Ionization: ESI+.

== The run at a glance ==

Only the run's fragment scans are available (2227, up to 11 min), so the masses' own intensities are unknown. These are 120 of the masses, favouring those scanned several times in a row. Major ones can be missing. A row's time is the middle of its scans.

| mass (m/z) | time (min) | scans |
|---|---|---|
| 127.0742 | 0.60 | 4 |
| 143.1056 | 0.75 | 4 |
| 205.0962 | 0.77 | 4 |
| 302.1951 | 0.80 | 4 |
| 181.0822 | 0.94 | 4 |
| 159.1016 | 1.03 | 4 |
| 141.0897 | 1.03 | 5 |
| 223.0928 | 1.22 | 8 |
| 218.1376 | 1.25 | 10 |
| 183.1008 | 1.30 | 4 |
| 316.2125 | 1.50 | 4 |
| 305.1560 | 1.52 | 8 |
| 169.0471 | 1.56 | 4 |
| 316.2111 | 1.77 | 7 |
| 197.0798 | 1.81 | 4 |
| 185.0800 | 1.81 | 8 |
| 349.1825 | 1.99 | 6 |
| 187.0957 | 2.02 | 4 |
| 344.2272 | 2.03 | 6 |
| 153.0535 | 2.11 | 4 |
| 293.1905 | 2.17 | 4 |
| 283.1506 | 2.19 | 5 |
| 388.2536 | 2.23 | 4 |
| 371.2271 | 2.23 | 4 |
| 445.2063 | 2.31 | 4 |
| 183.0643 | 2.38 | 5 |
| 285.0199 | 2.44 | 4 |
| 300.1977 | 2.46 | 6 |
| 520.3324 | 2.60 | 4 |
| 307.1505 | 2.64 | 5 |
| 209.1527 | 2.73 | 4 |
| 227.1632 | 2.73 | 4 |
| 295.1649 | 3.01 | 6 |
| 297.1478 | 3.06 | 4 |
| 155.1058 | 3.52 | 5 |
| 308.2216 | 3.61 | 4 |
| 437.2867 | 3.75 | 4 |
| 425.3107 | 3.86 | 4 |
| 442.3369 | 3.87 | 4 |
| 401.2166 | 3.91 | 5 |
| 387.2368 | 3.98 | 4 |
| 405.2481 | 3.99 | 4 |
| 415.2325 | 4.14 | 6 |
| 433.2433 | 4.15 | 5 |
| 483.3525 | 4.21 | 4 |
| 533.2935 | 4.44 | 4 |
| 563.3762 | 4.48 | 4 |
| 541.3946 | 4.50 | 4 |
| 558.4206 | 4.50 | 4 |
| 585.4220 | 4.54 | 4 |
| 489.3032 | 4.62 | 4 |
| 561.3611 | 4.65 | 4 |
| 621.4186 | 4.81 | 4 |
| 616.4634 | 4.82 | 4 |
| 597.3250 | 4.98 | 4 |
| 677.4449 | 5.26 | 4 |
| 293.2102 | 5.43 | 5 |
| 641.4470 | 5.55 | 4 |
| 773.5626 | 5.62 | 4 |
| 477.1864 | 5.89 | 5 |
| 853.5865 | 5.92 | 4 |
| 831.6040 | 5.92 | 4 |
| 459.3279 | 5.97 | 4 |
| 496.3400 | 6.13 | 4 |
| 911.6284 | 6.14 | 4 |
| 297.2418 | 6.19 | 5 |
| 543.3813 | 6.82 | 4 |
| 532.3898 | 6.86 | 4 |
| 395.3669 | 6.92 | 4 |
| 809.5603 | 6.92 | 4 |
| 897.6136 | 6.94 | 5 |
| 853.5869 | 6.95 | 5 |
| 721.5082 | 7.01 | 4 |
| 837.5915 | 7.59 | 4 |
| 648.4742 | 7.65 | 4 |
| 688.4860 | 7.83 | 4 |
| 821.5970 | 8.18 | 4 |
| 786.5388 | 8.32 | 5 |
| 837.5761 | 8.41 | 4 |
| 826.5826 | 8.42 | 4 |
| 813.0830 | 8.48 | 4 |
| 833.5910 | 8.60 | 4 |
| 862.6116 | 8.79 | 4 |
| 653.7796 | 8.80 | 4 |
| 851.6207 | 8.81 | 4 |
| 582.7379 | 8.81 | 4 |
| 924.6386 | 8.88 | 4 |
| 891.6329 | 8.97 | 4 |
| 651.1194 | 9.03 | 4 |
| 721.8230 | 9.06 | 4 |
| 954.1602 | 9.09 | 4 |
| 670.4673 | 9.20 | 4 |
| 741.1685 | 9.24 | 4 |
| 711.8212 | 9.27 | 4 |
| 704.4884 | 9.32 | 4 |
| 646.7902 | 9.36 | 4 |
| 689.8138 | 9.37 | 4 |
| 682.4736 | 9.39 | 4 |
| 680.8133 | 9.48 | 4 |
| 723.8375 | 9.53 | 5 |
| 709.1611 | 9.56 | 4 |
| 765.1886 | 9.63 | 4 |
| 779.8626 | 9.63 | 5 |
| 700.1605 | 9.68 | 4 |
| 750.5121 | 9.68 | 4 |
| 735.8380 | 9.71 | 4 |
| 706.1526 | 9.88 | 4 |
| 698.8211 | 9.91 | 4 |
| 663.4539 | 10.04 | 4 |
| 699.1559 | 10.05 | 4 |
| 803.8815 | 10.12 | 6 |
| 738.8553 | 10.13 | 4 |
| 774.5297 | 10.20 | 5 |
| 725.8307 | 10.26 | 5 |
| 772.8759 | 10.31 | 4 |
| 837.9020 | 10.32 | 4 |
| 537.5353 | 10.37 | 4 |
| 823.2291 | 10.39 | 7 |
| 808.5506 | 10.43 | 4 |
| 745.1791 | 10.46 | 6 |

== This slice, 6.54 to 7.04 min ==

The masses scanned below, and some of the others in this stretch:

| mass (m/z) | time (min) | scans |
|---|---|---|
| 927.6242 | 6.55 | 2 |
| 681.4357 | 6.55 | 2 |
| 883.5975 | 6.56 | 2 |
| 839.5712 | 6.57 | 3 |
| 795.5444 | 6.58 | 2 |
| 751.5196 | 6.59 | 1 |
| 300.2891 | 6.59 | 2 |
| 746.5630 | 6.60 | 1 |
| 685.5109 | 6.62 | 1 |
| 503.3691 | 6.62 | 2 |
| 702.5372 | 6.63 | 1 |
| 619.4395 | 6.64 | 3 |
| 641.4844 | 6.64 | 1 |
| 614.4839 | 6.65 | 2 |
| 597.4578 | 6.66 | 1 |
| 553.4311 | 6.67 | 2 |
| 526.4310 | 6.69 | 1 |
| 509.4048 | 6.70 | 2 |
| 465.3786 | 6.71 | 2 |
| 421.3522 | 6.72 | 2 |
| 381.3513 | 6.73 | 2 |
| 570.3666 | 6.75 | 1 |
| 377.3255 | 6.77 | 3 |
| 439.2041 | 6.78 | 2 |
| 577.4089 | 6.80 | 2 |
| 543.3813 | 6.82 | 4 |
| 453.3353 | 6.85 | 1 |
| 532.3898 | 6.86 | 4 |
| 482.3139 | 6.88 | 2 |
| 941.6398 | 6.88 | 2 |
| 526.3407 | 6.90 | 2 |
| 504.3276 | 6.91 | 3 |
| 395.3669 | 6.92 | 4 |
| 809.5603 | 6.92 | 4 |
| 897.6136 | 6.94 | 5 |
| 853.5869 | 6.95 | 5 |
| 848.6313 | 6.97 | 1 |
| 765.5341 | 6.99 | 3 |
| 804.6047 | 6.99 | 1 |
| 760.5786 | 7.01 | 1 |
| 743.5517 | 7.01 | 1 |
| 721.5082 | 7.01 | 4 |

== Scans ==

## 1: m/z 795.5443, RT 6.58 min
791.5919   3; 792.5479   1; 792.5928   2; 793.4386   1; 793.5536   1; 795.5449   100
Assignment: Best ion formula, uncertain: C39H80NaO14+. This ion alone may not settle the call.

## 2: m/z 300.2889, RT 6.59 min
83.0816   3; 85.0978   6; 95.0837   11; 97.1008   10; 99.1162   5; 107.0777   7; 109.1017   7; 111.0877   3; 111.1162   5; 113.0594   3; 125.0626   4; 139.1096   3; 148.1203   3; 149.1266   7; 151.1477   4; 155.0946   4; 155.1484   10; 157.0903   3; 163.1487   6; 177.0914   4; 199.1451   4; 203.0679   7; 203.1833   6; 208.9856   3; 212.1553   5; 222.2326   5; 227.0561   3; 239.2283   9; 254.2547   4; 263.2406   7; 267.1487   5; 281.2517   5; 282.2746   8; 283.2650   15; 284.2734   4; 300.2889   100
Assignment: Ion formula C18H38NO2+; adduct and structure open.

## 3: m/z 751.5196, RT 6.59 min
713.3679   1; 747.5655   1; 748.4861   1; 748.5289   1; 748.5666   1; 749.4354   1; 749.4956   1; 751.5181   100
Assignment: Best ion formula, uncertain: C37H76NaO13+. This ion alone may not settle the call.

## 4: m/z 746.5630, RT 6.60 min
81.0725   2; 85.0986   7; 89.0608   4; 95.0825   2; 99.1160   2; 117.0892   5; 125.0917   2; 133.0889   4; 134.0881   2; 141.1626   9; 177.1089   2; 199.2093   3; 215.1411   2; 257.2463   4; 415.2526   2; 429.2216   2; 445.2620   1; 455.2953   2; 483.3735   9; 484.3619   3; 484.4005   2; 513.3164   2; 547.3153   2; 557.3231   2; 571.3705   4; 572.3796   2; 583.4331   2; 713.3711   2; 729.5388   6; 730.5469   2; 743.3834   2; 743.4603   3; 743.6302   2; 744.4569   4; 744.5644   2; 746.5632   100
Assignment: Best ion formula, uncertain: C37H80NO13+. A better scan would help confirm this.

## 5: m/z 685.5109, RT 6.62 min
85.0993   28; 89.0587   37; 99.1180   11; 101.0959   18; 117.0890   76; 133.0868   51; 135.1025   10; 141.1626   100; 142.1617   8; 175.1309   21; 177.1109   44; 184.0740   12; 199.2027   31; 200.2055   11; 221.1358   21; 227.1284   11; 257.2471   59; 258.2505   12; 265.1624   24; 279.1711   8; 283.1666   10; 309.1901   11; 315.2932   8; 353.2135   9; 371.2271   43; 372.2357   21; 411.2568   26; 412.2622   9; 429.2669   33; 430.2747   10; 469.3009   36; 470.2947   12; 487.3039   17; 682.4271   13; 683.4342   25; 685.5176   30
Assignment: Best ion formula, uncertain: C35H73O12+. A better scan would help confirm this.
Peak formulas, by exact mass: 89.0587 C4H9O2+; 101.0959 C6H13O+; 141.1626 C10H21+; 177.1109 C8H17O4+; 227.1284 C12H19O4+; 257.2471 C16H33O2+; 309.1901 C14H29O7+; 371.2271 C16H35O9+; 411.2568 C19H39O9+; 429.2669 C19H41O10+; 469.3009 C22H45O10+
Ranked candidates for C35H72O12 [M+H]+: 24% CCCCCCCCCCCCCOCCOCCOCCOCCOCCOCCOCCOCCOCCOCCOCCO; 76% not listed

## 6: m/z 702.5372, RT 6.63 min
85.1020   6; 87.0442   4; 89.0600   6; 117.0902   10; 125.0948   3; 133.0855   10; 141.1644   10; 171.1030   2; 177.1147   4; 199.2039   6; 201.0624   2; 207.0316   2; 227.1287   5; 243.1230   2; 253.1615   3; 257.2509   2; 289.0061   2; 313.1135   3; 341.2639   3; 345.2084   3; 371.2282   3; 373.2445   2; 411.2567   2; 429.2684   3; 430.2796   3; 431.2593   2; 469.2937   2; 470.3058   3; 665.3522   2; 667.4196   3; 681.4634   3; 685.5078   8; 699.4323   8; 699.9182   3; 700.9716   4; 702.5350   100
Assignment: Best ion formula, uncertain: C35H76NO12+.

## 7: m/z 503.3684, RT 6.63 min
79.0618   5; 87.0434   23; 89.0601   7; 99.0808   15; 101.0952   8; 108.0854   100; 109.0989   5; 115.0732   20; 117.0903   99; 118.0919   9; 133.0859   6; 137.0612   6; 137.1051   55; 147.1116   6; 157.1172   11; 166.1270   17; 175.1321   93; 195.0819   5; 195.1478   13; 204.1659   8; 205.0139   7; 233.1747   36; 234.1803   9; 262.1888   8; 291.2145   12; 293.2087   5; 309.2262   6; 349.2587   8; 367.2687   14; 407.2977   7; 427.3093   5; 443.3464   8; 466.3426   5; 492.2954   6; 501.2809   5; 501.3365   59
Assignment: Low-mass fragments fit 133.0859 C6H13O3+, 99.0808 C6H11O+, 89.0601 C4H9O2+, 87.0434 C4H7O2+.

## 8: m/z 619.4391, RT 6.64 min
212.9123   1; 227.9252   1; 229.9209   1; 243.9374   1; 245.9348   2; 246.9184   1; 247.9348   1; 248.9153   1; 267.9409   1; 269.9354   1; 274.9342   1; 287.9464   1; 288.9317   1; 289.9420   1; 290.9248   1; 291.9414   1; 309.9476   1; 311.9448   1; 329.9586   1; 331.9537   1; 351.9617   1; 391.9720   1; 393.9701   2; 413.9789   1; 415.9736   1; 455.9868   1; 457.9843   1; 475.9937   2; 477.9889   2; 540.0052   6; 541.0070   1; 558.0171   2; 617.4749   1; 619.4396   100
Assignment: Ion formula C31H64NaO10+; adduct and structure open. This ion alone may not settle the call.

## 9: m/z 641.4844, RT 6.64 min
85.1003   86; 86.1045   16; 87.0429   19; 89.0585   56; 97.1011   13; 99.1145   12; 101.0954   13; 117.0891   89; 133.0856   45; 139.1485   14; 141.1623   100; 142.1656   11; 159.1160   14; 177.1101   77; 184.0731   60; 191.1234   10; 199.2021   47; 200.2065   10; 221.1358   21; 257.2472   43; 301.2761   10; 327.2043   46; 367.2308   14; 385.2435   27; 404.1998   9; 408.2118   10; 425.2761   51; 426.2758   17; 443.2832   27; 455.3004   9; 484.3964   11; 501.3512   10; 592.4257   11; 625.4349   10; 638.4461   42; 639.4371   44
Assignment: Low-mass fragments fit 159.1160 C12H15+, 139.1485 C10H19+, 133.0856 C6H13O3+, 97.1011 C7H13+, 85.1003 C6H13+. Possible markers: 133.0856 (polyethylene glycol unit).

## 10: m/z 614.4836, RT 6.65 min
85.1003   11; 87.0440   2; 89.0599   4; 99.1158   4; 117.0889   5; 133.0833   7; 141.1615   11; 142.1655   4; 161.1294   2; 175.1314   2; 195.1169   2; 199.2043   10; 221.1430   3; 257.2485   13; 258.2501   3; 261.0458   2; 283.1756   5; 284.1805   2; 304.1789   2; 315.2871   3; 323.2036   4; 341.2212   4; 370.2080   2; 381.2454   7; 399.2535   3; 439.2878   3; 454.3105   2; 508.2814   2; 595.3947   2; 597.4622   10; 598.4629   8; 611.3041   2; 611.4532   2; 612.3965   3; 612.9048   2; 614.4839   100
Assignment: Best ion formula, uncertain: C31H68NO10+. A better scan would help confirm this.

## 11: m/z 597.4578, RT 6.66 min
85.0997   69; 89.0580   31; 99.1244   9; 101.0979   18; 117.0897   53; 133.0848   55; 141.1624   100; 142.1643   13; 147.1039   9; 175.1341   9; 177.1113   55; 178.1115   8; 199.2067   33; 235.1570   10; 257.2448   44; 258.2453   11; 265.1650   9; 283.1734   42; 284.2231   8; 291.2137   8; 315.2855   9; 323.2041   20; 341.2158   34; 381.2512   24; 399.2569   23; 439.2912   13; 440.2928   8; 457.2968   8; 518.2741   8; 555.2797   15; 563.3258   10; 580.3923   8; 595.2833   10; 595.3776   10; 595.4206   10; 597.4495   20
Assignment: Ion formula C31H65O10+; adduct and structure open. A better scan would help confirm this.

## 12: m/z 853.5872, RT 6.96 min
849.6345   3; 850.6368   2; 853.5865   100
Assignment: Best ion formula, uncertain: C42H86NaO15+. This ion alone may not settle the call.

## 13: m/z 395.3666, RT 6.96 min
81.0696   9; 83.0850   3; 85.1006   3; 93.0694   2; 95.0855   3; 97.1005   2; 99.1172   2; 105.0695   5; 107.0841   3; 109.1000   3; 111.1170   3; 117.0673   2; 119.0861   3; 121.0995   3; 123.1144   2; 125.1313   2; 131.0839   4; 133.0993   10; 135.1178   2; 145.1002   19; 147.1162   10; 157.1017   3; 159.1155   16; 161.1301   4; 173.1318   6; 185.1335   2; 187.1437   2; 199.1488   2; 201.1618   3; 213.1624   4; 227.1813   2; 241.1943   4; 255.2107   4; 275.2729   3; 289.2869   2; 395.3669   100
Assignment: Best ion formula, uncertain: C29H47+. Likely class: Steroids and steroid derivatives.
Peak formulas, by exact mass: 81.0696 C6H9+; 83.0850 C6H11+; 85.1006 C6H13+; 93.0694 C7H9+; 95.0855 C7H11+; 97.1005 C7H13+; 99.1172 C7H15+; 105.0695 C8H9+; 109.1000 C8H13+; 111.1170 C8H15+; 119.0861 C9H11+; 125.1313 C9H17+; 145.1002 C11H13+; 147.1162 C11H15+; 157.1017 C12H13+; 173.1318 C13H17+; 241.1943 C18H25+ (loss of C11H22); 255.2107 C19H27+ (loss of C10H20); 275.2729 C20H35+ (loss of C9H12); 395.3669 C29H47+ precursor
Ranked candidates: 19% Ikshusterol, CCC(CCC(C)C1CCC2C3C(O)C=C4CC(O)CCC4(C)C3CCC12C)C(C)C as [M+H-2H2O]+; 4% Stigmast-4-ene-3,6-diol, CCC(CCC(C)C1CCC2C3CC(O)C4=CC(O)CCC4(C)C3CCC12C)C(C)C as [M+H-2H2O]+; 4% CCC(CCC(C)C1CCC2C3C=CC4=CC=CCC4(C)C3CCC12C)C(C)C as [M+H]+; 73% not listed

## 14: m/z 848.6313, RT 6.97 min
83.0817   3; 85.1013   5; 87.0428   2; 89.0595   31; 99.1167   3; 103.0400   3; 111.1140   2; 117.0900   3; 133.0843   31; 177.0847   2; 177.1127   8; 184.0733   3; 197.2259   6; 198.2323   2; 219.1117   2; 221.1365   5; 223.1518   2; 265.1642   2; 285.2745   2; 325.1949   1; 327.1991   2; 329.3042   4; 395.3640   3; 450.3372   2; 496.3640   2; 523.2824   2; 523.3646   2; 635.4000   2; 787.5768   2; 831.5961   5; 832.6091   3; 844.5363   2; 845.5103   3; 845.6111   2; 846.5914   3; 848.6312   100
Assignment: Best ion formula, uncertain: C42H90NO15+. A better scan would help confirm this.
Peak formulas, by exact mass: 85.1013 C6H13+; 89.0595 C4H9O2+; 99.1167 C7H15+; 117.0900 C6H13O2+; 177.1127 C8H17O4+; 197.2259 C14H29+; 265.1642 C12H25O6+; 325.1949 C25H25+; 329.3042 C20H41O3+; 450.3372 C30H44NO2+; 787.5768 C40H83O14+ (loss of C2H7NO); 848.6312 C42H90NO15+ precursor
Ranked candidates for C42H86O15 [M+NH4]+: 24% CCCCCCCCCCCCCCOCCOCCOCCOCCOCCOCCOCCOCCOCCOCCOCCOCCOCCOCCO; 76% not listed

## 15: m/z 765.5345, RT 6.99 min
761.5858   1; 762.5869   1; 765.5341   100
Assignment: Best ion formula, uncertain: C38H78NaO13+. This ion alone may not settle the call.

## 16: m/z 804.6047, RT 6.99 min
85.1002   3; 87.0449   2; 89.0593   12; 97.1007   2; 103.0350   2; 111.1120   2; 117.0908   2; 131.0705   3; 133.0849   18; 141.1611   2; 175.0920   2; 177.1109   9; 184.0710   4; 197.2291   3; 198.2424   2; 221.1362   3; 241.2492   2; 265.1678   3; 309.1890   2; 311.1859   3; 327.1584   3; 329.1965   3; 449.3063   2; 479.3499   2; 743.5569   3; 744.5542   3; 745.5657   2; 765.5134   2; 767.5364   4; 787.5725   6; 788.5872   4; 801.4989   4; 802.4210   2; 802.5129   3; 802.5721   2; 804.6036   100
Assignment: Likely formula C40H82O14 ([M+NH4]+, ion C40H86NO14+). A better scan would help confirm this.
Peak formulas, by exact mass: 85.1002 C6H13+; 89.0593 C4H9O2+; 97.1007 C7H13+; 117.0908 C6H13O2+; 131.0705 C6H11O3+; 133.0849 C6H13O3+; 177.1109 C8H17O4+; 265.1678 C15H23NO3+•; 309.1890 C14H29O7+; 311.1859 C17H27O5+; 327.1584 C20H23O4+; 329.1965 C17H29O6+; 804.6036 C40H86NO14+ precursor
Ranked candidates for C40H82O14 [M+NH4]+: 23% CCCCCCCCCCCCCCOCCOCCOCCOCCOCCOCCOCCOCCOCCOCCOCCOCCOCCO; 77% not listed

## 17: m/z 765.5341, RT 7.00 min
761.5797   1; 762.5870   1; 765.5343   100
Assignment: Best ion formula, uncertain: C38H78NaO13+. This ion alone may not settle the call.

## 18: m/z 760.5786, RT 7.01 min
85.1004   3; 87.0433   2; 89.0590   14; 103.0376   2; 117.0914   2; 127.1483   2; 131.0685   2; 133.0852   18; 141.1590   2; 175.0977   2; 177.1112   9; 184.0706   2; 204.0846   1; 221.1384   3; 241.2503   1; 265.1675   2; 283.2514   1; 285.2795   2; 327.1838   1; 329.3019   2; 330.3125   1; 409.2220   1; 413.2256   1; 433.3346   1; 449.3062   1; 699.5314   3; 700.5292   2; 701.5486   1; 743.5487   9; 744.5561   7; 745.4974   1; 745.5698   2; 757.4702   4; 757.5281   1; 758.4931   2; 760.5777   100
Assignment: [M+NH4]+ of C38H78O13; a weak lead is CCCCCCCCCCCCCCOCCOCCOCCOCCOCCOCCOCCOCCOCCOCCOCCOCCO or something close to it. Likely class: Organooxygen compounds.
Peak formulas, by exact mass: 85.1004 C6H13+; 87.0433 C4H7O2+; 89.0590 C4H9O2+; 117.0914 C6H13O2+; 127.1483 C9H19+; 133.0852 C6H13O3+; 177.1112 C8H17O4+; 221.1384 C10H21O5+; 285.2795 C18H37O2+; 409.2220 C22H33O7+; 743.5487 C38H79O13+ (loss of NH3); 760.5777 C38H82NO13+ precursor
Ranked candidates for C38H78O13 [M+NH4]+: 40% CCCCCCCCCCCCCCOCCOCCOCCOCCOCCOCCOCCOCCOCCOCCOCCOCCO; 60% not listed

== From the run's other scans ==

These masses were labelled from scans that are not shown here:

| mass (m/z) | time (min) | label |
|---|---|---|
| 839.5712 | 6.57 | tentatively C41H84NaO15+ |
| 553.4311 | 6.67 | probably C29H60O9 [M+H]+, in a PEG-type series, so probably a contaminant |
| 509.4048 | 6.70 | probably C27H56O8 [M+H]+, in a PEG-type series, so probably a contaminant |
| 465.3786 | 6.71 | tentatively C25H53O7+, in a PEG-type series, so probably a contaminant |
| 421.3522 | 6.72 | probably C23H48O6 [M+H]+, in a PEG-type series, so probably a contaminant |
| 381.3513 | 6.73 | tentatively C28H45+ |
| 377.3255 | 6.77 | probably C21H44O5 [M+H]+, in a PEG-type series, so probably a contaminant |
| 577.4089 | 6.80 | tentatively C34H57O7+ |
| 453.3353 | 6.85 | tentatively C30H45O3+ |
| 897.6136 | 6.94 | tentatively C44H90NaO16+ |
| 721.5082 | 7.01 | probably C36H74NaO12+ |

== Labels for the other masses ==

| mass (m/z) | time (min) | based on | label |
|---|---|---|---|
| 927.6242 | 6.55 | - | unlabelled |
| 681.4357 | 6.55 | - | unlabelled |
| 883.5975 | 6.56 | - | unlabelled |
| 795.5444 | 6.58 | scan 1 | tentatively C39H80NaO14+ |
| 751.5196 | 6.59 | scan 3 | tentatively C37H76NaO13+ |
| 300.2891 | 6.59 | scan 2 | probably C18H38NO2+ |
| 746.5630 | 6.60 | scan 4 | tentatively C37H80NO13+ |
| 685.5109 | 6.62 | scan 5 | tentatively C35H73O12+, in a PEG-type series, so probably a contaminant |
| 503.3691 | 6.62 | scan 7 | unlabelled |
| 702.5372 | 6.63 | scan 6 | tentatively C35H76NO12+ |
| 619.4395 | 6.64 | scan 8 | probably C31H64NaO10+ |
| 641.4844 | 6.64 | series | probably an ethoxylated polymer, one of a series with steps of C2H4O |
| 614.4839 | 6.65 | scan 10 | tentatively C31H68NO10+ |
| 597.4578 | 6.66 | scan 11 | probably C31H65O10+, in a PEG-type series, so probably a contaminant |
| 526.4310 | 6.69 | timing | probably [M+NH4]+ of the molecule that gives 509.4048 (C27H56O8), in a PEG-type series, so probably a contaminant |
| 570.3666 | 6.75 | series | probably an ethoxylated polymer, one of a series with steps of C2H4O |
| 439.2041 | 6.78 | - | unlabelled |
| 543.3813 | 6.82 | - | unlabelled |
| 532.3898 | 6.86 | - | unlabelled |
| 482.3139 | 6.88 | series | probably an ethoxylated polymer, one of a series with steps of C2H4O |
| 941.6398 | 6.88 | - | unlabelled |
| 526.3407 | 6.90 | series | probably an ethoxylated polymer, one of a series with steps of C2H4O |
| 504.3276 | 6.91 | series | probably an ethoxylated polymer, one of a series with steps of C2H4O |
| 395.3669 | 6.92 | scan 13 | tentatively C29H47+ |
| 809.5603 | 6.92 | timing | probably [M+Na]+ of the molecule that gives 804.6047 (C40H82O14), in a PEG-type series, so probably a contaminant |
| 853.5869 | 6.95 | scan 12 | tentatively C42H86NaO15+ |
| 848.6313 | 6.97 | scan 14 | tentatively C42H90NO15+, in a PEG-type series, so probably a contaminant |
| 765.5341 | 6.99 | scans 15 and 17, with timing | probably [M+Na]+ of the molecule that gives 760.5786 (C38H78O13), usually a lab contaminant |
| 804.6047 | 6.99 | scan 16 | probably C40H82O14 [M+NH4]+, in a PEG-type series, so probably a contaminant |
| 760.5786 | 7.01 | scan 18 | tentatively CCCCCCCCCCCCCCOCCOCCOCCOCCOCCOCCOCCOCCOCCOCCOCCOCCO or an isomer, C38H78O13 [M+NH4]+, usually a lab contaminant |
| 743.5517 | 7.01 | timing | probably [M+H]+ of the molecule that gives 760.5786 (C38H78O13), usually a lab contaminant |

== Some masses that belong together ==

- At 6.70 min, 2 masses probably come from one molecule, C27H56O8, in a PEG-type series, so probably a contaminant: 509.4048 [M+H]+ and 526.4310 [M+NH4]+.
- At 6.99 min, 2 masses probably come from one molecule, C40H82O14, in a PEG-type series, so probably a contaminant: 804.6047 [M+NH4]+ and 809.5603 [M+Na]+.
- At 7.01 min, 3 masses probably come from one molecule, tentatively CCCCCCCCCCCCCCOCCOCCOCCOCCOCCOCCOCCOCCOCCOCCOCCOCCO or an isomer (C38H78O13), usually a lab contaminant: 760.5786 [M+NH4]+, 743.5517 [M+H]+ and 765.5341 [M+Na]+.